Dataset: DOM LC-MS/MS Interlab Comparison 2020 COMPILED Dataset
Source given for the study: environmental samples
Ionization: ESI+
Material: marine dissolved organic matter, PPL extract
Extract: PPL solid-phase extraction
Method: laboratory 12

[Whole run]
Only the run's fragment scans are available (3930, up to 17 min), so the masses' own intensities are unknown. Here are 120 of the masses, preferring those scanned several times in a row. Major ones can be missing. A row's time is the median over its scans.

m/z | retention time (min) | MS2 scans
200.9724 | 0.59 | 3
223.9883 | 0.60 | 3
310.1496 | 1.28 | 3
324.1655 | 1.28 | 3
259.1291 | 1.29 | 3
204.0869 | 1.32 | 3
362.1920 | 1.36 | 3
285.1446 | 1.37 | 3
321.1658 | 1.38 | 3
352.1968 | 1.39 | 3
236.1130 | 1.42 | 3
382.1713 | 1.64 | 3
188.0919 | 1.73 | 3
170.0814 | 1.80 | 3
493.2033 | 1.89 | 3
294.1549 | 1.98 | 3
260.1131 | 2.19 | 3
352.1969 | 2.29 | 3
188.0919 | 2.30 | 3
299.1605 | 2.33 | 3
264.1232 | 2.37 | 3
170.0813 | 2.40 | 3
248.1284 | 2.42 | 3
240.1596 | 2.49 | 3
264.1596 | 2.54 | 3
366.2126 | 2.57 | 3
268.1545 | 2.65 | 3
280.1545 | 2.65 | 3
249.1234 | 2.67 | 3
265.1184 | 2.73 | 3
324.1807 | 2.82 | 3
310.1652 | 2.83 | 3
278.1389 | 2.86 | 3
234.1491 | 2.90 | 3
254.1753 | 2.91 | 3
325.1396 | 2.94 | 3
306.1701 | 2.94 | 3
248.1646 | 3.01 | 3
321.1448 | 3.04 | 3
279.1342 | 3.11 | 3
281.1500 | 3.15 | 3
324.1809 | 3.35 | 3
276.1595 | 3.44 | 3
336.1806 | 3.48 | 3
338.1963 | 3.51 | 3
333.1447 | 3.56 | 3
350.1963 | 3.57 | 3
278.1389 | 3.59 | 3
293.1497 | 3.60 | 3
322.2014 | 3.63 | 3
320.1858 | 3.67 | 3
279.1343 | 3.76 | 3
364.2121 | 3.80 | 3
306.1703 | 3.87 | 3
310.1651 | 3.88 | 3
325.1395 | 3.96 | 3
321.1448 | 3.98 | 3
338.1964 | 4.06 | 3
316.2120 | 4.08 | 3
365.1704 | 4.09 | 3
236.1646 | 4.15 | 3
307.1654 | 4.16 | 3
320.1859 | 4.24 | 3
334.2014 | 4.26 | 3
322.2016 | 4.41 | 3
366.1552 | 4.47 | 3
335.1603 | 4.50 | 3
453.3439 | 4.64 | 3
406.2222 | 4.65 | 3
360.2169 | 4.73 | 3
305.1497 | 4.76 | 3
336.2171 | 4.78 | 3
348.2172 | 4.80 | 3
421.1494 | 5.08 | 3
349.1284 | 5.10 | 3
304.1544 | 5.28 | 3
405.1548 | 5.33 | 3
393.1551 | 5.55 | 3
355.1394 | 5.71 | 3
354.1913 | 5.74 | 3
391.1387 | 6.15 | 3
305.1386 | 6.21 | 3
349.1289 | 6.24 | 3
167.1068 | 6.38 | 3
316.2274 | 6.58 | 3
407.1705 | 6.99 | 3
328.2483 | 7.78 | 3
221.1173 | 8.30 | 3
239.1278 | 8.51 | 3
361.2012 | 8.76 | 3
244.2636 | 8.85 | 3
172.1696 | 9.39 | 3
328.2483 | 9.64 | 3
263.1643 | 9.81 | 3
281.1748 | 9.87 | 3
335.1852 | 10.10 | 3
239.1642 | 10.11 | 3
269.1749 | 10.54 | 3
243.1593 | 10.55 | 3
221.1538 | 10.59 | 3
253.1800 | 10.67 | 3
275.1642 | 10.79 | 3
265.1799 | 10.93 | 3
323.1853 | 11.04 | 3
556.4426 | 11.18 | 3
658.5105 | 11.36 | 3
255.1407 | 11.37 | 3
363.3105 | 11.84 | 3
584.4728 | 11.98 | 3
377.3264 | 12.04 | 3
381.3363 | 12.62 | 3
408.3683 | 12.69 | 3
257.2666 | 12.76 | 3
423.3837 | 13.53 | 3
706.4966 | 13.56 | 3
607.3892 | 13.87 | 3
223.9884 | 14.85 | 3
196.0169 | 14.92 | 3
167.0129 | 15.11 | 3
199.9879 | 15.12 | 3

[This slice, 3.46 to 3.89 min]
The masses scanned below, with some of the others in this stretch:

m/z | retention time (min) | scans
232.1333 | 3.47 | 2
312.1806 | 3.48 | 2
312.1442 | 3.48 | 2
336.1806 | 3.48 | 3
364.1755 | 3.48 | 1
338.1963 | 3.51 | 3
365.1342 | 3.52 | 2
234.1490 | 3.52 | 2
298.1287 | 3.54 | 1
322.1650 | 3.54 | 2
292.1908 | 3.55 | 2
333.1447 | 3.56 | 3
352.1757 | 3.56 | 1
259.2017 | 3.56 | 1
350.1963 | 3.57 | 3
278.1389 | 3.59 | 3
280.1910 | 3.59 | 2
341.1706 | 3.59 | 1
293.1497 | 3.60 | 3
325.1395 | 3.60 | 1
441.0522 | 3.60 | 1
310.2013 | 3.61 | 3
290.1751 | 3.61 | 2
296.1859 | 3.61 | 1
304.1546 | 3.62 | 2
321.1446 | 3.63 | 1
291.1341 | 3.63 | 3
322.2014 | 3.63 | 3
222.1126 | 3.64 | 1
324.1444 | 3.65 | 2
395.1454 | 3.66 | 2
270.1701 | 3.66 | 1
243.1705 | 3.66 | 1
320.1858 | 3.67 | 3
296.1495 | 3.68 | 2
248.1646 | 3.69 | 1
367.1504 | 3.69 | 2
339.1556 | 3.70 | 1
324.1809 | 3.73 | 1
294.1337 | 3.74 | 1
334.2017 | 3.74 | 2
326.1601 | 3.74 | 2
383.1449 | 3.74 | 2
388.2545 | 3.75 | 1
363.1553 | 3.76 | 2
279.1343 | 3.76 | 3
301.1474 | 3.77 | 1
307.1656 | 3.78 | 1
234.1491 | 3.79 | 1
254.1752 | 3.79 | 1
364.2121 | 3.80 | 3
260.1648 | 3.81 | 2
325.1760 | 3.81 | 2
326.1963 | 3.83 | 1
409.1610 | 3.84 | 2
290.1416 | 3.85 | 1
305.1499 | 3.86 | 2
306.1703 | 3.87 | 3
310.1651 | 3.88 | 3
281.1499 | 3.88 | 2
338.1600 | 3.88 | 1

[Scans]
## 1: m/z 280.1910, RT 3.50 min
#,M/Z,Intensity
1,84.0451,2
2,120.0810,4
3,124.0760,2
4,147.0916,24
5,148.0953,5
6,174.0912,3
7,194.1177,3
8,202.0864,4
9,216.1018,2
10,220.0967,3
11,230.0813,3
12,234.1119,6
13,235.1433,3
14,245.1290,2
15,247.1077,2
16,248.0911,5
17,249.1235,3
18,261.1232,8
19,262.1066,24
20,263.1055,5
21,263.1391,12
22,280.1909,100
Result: Best ion formula, uncertain: C16H26NO3+. A better scan would help confirm this.

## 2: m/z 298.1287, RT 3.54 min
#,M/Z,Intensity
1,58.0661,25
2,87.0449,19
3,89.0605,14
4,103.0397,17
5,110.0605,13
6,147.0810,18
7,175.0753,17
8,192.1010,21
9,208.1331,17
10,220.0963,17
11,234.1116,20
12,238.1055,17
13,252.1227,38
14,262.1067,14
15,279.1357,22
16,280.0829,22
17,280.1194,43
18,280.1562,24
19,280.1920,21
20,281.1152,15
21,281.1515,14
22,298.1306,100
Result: Composition C14H20NO6+; not identified further.
Fragment ions:
58.0661 C3H8N+
87.0449 C4H7O2+
89.0605 C4H9O2+
103.0397 C4H7O3+
110.0605 C6H8NO+
147.0810 C10H11O+
175.0753 C11H11O2+
208.1331 C12H18NO2+
280.1194 C14H18NO5+
298.1306 C14H20NO6+ precursor

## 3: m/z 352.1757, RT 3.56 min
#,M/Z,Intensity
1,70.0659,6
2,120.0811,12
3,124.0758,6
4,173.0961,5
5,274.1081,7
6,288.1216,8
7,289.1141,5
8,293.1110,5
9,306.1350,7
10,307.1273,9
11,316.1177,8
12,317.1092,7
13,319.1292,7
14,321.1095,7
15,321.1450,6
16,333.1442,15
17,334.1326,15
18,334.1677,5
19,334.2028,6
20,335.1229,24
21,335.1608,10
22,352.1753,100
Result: Best ion formula, uncertain: C18H26NO6+. This spectrum alone may not be enough to confirm it.

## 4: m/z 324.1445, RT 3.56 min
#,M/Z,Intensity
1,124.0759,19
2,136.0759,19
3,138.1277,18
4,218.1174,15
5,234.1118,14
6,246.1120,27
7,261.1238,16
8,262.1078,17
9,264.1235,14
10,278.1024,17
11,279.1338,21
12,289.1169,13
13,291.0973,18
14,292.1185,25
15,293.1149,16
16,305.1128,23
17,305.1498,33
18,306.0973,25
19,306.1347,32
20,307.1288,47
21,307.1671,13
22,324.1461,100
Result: Composition C16H22NO6+; not identified further. A better scan would help confirm this.

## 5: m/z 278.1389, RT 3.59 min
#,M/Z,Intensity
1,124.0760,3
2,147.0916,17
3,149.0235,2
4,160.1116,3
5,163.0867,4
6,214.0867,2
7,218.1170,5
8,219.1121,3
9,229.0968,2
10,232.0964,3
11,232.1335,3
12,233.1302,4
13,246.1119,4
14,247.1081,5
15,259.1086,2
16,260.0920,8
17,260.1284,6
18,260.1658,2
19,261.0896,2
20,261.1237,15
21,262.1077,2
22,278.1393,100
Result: Best ion formula, uncertain: C15H20NO4+. A better scan would help confirm this.

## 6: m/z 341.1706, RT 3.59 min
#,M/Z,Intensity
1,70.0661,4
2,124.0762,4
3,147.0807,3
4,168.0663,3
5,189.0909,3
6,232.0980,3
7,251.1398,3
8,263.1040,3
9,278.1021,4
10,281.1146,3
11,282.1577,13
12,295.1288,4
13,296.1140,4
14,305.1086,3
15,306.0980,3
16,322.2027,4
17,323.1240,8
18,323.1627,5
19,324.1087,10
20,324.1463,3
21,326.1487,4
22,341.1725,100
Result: Ion C16H25N2O6+, likely [M+NH4]+ of C16H21NO6; structure open. A better scan would help confirm this.
Fragment ions:
70.0661 C4H8N+
124.0762 C7H10NO+
147.0807 C10H11O+
168.0663 C8H10NO3+
189.0909 C12H13O2+
232.0980 C13H14NO3+
251.1398 C13H19N2O3+
263.1040 C13H15N2O4+
281.1146 C13H17N2O5+
282.1577 C14H22N2O4+•
295.1288 C14H19N2O5+
296.1140 C14H18NO6+
324.1463 C16H22NO6+
326.1487 C15H22N2O6+•
341.1725 C16H25N2O6+ precursor

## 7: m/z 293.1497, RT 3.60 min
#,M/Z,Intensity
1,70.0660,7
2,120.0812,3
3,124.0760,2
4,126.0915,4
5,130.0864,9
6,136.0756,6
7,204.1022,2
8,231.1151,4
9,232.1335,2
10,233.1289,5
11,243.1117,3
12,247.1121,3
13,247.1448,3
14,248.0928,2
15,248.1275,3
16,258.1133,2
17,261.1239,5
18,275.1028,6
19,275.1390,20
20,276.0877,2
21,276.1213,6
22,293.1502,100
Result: Best ion formula, uncertain: C15H21N2O4+.
Fragment ions:
70.0660 C4H8N+
120.0812 C8H10N+
124.0760 C7H10NO+
126.0915 C7H12NO+
130.0864 C6H12NO2+
136.0756 C8H10NO+
204.1022 C12H14NO2+
232.1335 C14H18NO2+
233.1289 C13H17N2O2+
247.1448 C14H19N2O2+
248.0928 C13H14NO4+
258.1133 C15H16NO3+
261.1239 C14H17N2O3+
275.1390 C15H19N2O3+
293.1502 C15H21N2O4+ precursor

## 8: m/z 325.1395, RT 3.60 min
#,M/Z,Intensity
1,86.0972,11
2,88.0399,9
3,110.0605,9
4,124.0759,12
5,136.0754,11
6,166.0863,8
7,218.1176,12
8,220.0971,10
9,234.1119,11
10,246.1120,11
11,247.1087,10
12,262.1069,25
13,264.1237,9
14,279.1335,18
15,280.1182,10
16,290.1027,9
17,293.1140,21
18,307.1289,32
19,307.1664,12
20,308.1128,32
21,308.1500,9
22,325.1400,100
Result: Composition C15H21N2O6+; not identified further.
Fragment ions:
86.0972 C5H12N+
88.0399 C3H6NO2+
110.0605 C6H8NO+
124.0759 C7H10NO+
136.0754 C8H10NO+
166.0863 C9H12NO2+
218.1176 C13H16NO2+
220.0971 C12H14NO3+
247.1087 C13H15N2O3+
264.1237 C14H18NO4+
280.1182 C14H18NO5+
290.1027 C15H16NO5+
293.1140 C14H17N2O5+
307.1289 C15H19N2O5+
308.1128 C15H18NO6+
325.1400 C15H21N2O6+ precursor

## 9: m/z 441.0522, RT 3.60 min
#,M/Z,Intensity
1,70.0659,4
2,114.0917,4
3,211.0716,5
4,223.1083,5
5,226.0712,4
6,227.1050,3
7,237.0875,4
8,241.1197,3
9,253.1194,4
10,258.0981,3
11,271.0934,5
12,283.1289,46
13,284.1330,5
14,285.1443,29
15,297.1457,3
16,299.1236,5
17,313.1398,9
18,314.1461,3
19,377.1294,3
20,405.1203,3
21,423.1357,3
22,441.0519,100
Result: Fragments with one fitting formula: 114.0917 C6H12NO+, 70.0659 C4H8N+. No confident formula. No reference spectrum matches.

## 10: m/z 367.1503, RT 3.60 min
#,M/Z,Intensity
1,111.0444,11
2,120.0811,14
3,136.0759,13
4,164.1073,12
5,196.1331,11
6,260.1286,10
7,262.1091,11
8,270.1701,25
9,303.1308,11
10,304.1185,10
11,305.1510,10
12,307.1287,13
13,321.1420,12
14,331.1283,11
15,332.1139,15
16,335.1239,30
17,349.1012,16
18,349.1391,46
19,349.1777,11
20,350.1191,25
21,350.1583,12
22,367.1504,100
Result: Best ion formula, uncertain: C17H23N2O7+.
Fragment ions:
111.0444 C6H7O2+
120.0811 C8H10N+
136.0759 C8H10NO+
164.1073 C10H14NO+
196.1331 C11H18NO2+
260.1286 C15H18NO3+
262.1091 C14H16NO4+
304.1185 C16H18NO5+
305.1510 C16H21N2O4+
332.1139 C17H18NO6+
335.1239 C16H19N2O6+
367.1504 C17H23N2O7+ precursor

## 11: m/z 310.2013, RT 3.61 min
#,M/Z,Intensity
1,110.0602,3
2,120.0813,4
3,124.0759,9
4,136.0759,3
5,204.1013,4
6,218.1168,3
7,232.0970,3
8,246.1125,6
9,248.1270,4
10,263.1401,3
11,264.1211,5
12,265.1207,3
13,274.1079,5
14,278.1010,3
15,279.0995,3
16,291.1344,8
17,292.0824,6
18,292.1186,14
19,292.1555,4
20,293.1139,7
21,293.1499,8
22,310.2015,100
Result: Composition C17H28NO4+; not identified further. A better scan would help confirm this.

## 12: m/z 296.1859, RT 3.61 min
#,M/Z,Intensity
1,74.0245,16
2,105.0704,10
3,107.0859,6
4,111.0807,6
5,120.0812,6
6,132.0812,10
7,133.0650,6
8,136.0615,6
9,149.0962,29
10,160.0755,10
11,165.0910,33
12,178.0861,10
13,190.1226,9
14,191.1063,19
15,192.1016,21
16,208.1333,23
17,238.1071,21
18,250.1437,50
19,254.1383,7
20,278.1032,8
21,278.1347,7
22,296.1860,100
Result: Composition C16H26NO4+; not identified further.
Fragment ions:
74.0245 C2H4NO2+
105.0704 C8H9+
107.0859 C8H11+
111.0807 C7H11O+
120.0812 C8H10N+
132.0812 C9H10N+
133.0650 C9H9O+
136.0615 C4H10NO4+
149.0962 C10H13O+
160.0755 C10H10NO+
165.0910 C10H13O2+
178.0861 C10H12NO2+
190.1226 C12H16NO+
191.1063 C12H15O2+
192.1016 C11H14NO2+
208.1333 C12H18NO2+
250.1437 C14H20NO3+
296.1860 C16H26NO4+ precursor

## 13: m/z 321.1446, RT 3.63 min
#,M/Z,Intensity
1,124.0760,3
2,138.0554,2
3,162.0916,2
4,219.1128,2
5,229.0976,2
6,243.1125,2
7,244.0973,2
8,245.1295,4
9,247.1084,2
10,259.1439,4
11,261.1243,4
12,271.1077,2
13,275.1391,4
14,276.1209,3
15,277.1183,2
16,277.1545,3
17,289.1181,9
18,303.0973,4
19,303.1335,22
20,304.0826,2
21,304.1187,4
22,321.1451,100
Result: Ion C16H21N2O5+, likely [M+H]+ of C16H20N2O5; structure open.

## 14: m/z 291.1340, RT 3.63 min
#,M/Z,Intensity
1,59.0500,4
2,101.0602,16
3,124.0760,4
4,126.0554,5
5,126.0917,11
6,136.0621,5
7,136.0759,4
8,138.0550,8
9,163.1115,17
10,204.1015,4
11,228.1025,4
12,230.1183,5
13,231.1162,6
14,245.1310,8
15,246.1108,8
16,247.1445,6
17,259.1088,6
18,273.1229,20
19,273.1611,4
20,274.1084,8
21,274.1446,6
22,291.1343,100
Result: Ion C15H19N2O4+, likely [M+H]+ of C15H18N2O4; structure open.
Fragment ions:
59.0500 C3H7O+
101.0602 C5H9O2+
124.0760 C7H10NO+
126.0554 C6H8NO2+
126.0917 C7H12NO+
136.0759 C8H10NO+
138.0550 C7H8NO2+
163.1115 C11H15O+
228.1025 C14H14NO2+
230.1183 C14H16NO2+
247.1445 C14H19N2O2+
259.1088 C14H15N2O3+
274.1084 C15H16NO4+
291.1343 C15H19N2O4+ precursor

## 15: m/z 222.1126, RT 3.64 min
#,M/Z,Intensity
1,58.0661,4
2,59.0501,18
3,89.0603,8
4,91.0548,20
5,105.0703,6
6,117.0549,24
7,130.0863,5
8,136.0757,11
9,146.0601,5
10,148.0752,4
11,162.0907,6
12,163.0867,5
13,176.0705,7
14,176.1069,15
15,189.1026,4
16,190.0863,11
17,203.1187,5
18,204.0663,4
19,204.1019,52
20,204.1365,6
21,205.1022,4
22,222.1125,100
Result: Ion C12H16NO3+, likely [M+H]+ of C12H15NO3; structure open.
Fragment ions:
58.0661 C3H8N+
59.0501 C3H7O+
91.0548 C7H7+
105.0703 C8H9+
117.0549 C5H9O3+
130.0863 C6H12NO2+
136.0757 C8H10NO+
146.0601 C9H8NO+
176.0705 C10H10NO2+
176.1069 C11H14NO+
190.0863 C11H12NO2+
204.1019 C12H14NO2+
222.1125 C12H16NO3+ precursor

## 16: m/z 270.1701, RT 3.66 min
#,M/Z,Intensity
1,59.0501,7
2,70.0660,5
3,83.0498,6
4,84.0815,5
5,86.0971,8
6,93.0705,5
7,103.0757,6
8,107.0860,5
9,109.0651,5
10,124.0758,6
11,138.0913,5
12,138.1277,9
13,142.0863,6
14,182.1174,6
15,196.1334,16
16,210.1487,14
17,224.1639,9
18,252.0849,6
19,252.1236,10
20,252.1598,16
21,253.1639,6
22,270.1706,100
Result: Composition C14H24NO4+; not identified further.
Fragment ions:
59.0501 C3H7O+
70.0660 C4H8N+
83.0498 C5H7O+
84.0815 C5H10N+
86.0971 C5H12N+
93.0705 C7H9+
103.0757 C5H11O2+
107.0860 C8H11+
109.0651 C7H9O+
124.0758 C7H10NO+
138.0913 C8H12NO+
138.1277 C9H16N+
142.0863 C7H12NO2+
182.1174 C10H16NO2+
196.1334 C11H18NO2+
210.1487 C12H20NO2+
252.1598 C14H22NO3+
270.1706 C14H24NO4+ precursor

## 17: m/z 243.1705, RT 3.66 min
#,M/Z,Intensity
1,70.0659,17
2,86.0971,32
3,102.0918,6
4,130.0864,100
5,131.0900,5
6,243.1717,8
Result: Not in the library, but it fragments like H-Ile-Pro-OH (CCC(C)C(N)C(=O)N1CCCC1C(=O)O) offset by +14.0157 = +CH2. Ion C12H23N2O3+, neutral C12H22N2O3. Likely change: one more CH2 (methylated form or homolog).
Fragment ions:
70.0659 C4H8N+
86.0971 C5H12N+
130.0864 C6H12NO2+
243.1717 C12H23N2O3+ precursor

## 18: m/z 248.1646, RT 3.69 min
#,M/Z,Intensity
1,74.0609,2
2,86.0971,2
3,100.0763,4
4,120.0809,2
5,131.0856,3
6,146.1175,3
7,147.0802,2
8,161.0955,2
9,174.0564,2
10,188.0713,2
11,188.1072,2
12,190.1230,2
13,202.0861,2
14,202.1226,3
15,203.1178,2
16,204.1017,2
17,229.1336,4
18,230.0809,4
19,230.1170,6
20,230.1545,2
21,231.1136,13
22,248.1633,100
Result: Losses from the precursor: H2O to 230.1545, C2H6O to 202.1226. Fragments with one fitting formula: 131.0856 C10H11+, 120.0809 C8H10N+, 100.0763 C5H10NO+, 86.0971 C5H12N+. Possible markers: 120.0809 (phenylalanine immonium), 86.0971 (leucine or isoleucine immonium). No confident formula. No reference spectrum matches.

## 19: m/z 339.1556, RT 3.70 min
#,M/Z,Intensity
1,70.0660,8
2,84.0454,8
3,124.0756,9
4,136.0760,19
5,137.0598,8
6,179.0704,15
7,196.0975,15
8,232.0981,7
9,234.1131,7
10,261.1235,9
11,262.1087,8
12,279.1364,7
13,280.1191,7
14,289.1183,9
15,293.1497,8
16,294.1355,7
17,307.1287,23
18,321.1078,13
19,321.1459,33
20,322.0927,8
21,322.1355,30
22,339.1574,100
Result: Ion C16H23N2O6+, likely [M+H]+ of C16H22N2O6; structure open.
Fragment ions:
70.0660 C4H8N+
84.0454 C4H6NO+
124.0756 C7H10NO+
136.0760 C8H10NO+
137.0598 C8H9O2+
179.0704 C10H11O3+
196.0975 C10H14NO3+
232.0981 C13H14NO3+
234.1131 C13H16NO3+
261.1235 C14H17N2O3+
262.1087 C14H16NO4+
280.1191 C14H18NO5+
289.1183 C15H17N2O4+
293.1497 C15H21N2O4+
294.1355 C15H20NO5+
307.1287 C15H19N2O5+
321.1459 C16H21N2O5+
339.1574 C16H23N2O6+ precursor

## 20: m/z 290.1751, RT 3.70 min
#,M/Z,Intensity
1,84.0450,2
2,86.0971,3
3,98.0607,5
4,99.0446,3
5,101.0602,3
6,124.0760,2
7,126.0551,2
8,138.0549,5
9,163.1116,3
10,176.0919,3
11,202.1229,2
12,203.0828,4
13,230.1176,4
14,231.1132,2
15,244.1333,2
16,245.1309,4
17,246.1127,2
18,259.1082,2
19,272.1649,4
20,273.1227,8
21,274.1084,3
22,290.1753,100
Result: Best ion formula, uncertain: C17H24NO3+.
Fragment ions:
84.0450 C4H6NO+
86.0971 C5H12N+
98.0607 C5H8NO+
99.0446 C5H7O2+
101.0602 C5H9O2+
124.0760 C7H10NO+
126.0551 C6H8NO2+
138.0549 C7H8NO2+
163.1116 C11H15O+
202.1229 C13H16NO+
230.1176 C14H16NO2+
244.1333 C15H18NO2+
246.1127 C14H16NO3+
272.1649 C17H22NO2+
290.1753 C17H24NO3+ precursor

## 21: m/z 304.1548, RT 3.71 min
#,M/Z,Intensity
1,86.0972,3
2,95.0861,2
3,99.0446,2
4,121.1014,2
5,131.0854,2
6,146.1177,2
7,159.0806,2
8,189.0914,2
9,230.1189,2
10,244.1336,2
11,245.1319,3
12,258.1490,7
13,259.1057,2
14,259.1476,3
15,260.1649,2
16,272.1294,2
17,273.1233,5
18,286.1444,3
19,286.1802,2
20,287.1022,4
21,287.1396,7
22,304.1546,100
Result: Composition C17H22NO4+; not identified further.
Fragment ions:
86.0972 C5H12N+
95.0861 C7H11+
99.0446 C5H7O2+
131.0854 C10H11+
146.1177 C7H16NO2+
159.0806 C11H11O+
189.0914 C12H13O2+
230.1189 C14H16NO2+
244.1336 C15H18NO2+
258.1490 C16H20NO2+
260.1649 C16H22NO2+
272.1294 C16H18NO3+
286.1444 C17H20NO3+
304.1546 C17H22NO4+ precursor

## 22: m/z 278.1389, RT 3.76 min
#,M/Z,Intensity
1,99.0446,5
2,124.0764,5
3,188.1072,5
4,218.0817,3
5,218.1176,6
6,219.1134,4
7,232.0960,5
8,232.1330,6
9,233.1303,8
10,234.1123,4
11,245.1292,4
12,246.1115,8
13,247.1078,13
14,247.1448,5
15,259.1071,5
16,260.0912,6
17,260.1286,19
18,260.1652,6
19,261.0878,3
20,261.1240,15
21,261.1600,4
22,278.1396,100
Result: Ion C15H20NO4+, likely [M+H]+ of C15H19NO4; structure open.
Fragment ions:
99.0446 C5H7O2+
124.0764 C7H10NO+
188.1072 C12H14NO+
218.0817 C12H12NO3+
218.1176 C13H16NO2+
232.1330 C14H18NO2+
234.1123 C13H16NO3+
260.1286 C15H18NO3+
278.1396 C15H20NO4+ precursor

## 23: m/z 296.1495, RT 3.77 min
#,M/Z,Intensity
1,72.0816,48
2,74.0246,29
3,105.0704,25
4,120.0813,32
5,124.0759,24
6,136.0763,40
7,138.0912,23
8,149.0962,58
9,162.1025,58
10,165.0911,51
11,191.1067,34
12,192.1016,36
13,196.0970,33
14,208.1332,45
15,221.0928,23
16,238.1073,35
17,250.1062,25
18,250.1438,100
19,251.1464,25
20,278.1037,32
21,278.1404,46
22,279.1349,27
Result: Losses from the precursor: H2O to 278.1404, CH2O2 to 250.1438. Fragments with one fitting formula: 162.1025 C9H12N3+, 149.0962 C10H13O+, 136.0763 C8H10NO+, 124.0759 C7H10NO+, 120.0813 C8H10N+, 105.0704 C8H9+, 72.0816 C4H10N+. Possible markers: 136.0763 (tyrosine immonium), 120.0813 (phenylalanine immonium). No confident formula. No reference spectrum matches.

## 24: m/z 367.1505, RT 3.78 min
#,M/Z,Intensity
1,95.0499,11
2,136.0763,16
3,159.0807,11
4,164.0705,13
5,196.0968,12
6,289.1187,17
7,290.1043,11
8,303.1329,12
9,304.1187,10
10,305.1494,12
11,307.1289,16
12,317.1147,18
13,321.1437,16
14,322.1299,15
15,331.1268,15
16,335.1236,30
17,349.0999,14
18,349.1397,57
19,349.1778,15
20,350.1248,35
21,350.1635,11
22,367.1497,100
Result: Composition C17H23N2O7+; not identified further.
Fragment ions:
95.0499 C6H7O+
136.0763 C8H10NO+
159.0807 C11H11O+
164.0705 C9H10NO2+
196.0968 C10H14NO3+
289.1187 C15H17N2O4+
290.1043 C15H16NO5+
303.1329 C13H21NO7+•
304.1187 C16H18NO5+
307.1289 C15H19N2O5+
317.1147 C16H17N2O5+
322.1299 C16H20NO6+
335.1236 C16H19N2O6+
349.1397 C17H21N2O6+
350.1248 C17H20NO7+
367.1497 C17H23N2O7+ precursor

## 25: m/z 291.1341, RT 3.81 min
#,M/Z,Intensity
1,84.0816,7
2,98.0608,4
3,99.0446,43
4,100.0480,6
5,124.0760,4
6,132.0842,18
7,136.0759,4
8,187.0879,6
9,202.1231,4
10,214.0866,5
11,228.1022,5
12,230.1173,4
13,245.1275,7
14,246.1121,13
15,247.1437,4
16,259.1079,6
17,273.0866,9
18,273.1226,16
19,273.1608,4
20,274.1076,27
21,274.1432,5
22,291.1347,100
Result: Composition C15H19N2O4+; not identified further.
Fragment ions:
84.0816 C5H10N+
98.0608 C5H8NO+
99.0446 C5H7O2+
124.0760 C7H10NO+
136.0759 C8H10NO+
187.0879 C11H11N2O+
202.1231 C13H16NO+
214.0866 C13H12NO2+
228.1022 C14H14NO2+
230.1173 C14H16NO2+
259.1079 C14H15N2O3+
274.1076 C15H16NO4+
291.1347 C15H19N2O4+ precursor

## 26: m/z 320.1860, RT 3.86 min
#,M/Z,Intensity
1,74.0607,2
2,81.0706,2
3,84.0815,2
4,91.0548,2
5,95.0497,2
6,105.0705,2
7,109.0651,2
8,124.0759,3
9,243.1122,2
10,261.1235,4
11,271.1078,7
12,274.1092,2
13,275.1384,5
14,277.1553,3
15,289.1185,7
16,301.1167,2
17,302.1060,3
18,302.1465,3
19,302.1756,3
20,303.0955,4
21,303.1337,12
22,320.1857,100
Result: Composition C18H26NO4+; not identified further. A better scan would help confirm this.

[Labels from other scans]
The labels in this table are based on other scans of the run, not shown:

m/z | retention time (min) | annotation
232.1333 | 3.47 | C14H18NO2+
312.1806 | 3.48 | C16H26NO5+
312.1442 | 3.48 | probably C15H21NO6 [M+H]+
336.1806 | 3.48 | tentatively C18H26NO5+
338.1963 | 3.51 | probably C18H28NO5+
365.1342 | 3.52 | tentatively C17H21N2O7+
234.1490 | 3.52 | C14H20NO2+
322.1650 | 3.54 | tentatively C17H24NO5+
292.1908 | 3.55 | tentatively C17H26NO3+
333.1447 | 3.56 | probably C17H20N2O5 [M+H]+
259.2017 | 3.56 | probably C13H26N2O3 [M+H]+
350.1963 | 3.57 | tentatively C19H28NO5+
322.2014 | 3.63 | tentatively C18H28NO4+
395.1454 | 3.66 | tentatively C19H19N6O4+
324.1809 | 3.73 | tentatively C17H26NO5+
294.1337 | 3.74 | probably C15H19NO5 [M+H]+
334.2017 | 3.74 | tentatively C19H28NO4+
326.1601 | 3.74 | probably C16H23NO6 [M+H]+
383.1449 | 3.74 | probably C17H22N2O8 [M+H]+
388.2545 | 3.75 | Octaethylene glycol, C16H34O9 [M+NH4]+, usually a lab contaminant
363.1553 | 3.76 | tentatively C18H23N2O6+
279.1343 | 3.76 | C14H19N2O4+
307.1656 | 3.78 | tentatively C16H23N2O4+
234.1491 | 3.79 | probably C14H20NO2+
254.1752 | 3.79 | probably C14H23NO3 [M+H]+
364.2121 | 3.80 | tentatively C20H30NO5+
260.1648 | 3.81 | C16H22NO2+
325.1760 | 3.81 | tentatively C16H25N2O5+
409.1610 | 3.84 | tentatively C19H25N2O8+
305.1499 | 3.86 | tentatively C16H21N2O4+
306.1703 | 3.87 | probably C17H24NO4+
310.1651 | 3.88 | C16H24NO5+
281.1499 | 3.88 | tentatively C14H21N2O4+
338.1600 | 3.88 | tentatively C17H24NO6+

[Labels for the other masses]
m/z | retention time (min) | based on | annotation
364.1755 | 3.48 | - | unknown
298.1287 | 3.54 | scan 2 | C14H20NO6+
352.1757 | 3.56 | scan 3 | tentatively C18H26NO6+
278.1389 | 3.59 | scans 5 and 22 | probably C15H19NO4 [M+H]+
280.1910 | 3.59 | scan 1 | tentatively C16H26NO3+
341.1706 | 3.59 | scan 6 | probably C16H21NO6 [M+NH4]+
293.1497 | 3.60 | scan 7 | tentatively C15H21N2O4+
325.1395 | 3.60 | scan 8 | C15H21N2O6+
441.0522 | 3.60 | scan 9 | unknown
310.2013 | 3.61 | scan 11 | probably C17H28NO4+
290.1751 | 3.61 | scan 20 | tentatively C17H24NO3+
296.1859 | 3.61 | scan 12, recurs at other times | C16H26NO4+ (perhaps background, or a peak's tail)
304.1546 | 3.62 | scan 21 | C17H22NO4+
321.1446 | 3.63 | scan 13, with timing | probably [M+H-H2O]+ of the molecule that gives 339.1556 (C16H22N2O6)
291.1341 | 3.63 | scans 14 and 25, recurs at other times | probably C15H18N2O4 [M+H]+ (perhaps background, or a peak's tail)
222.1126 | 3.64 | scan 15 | probably C12H15NO3 [M+H]+
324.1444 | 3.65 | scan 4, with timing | probably [M+H]+ of the molecule that gives 341.1706 (C16H21NO6)
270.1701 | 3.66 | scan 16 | C14H24NO4+
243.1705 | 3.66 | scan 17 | C12H23N2O3+
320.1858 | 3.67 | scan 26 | probably C18H26NO4+
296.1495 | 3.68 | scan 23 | unknown
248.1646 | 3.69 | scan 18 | unknown
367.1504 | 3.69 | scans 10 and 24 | tentatively C17H23N2O7+
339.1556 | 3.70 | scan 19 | probably C16H22N2O6 [M+H]+
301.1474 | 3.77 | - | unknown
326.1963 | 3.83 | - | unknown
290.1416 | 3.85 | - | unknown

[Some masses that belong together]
- At 3.59 min, 2 masses probably come from one molecule, C16H21NO6: 341.1706 [M+NH4]+ and 324.1444 [M+H]+.
- At 3.70 min, 2 masses probably come from one molecule, C16H22N2O6: 339.1556 [M+H]+ and 321.1446 [M+H-H2O]+.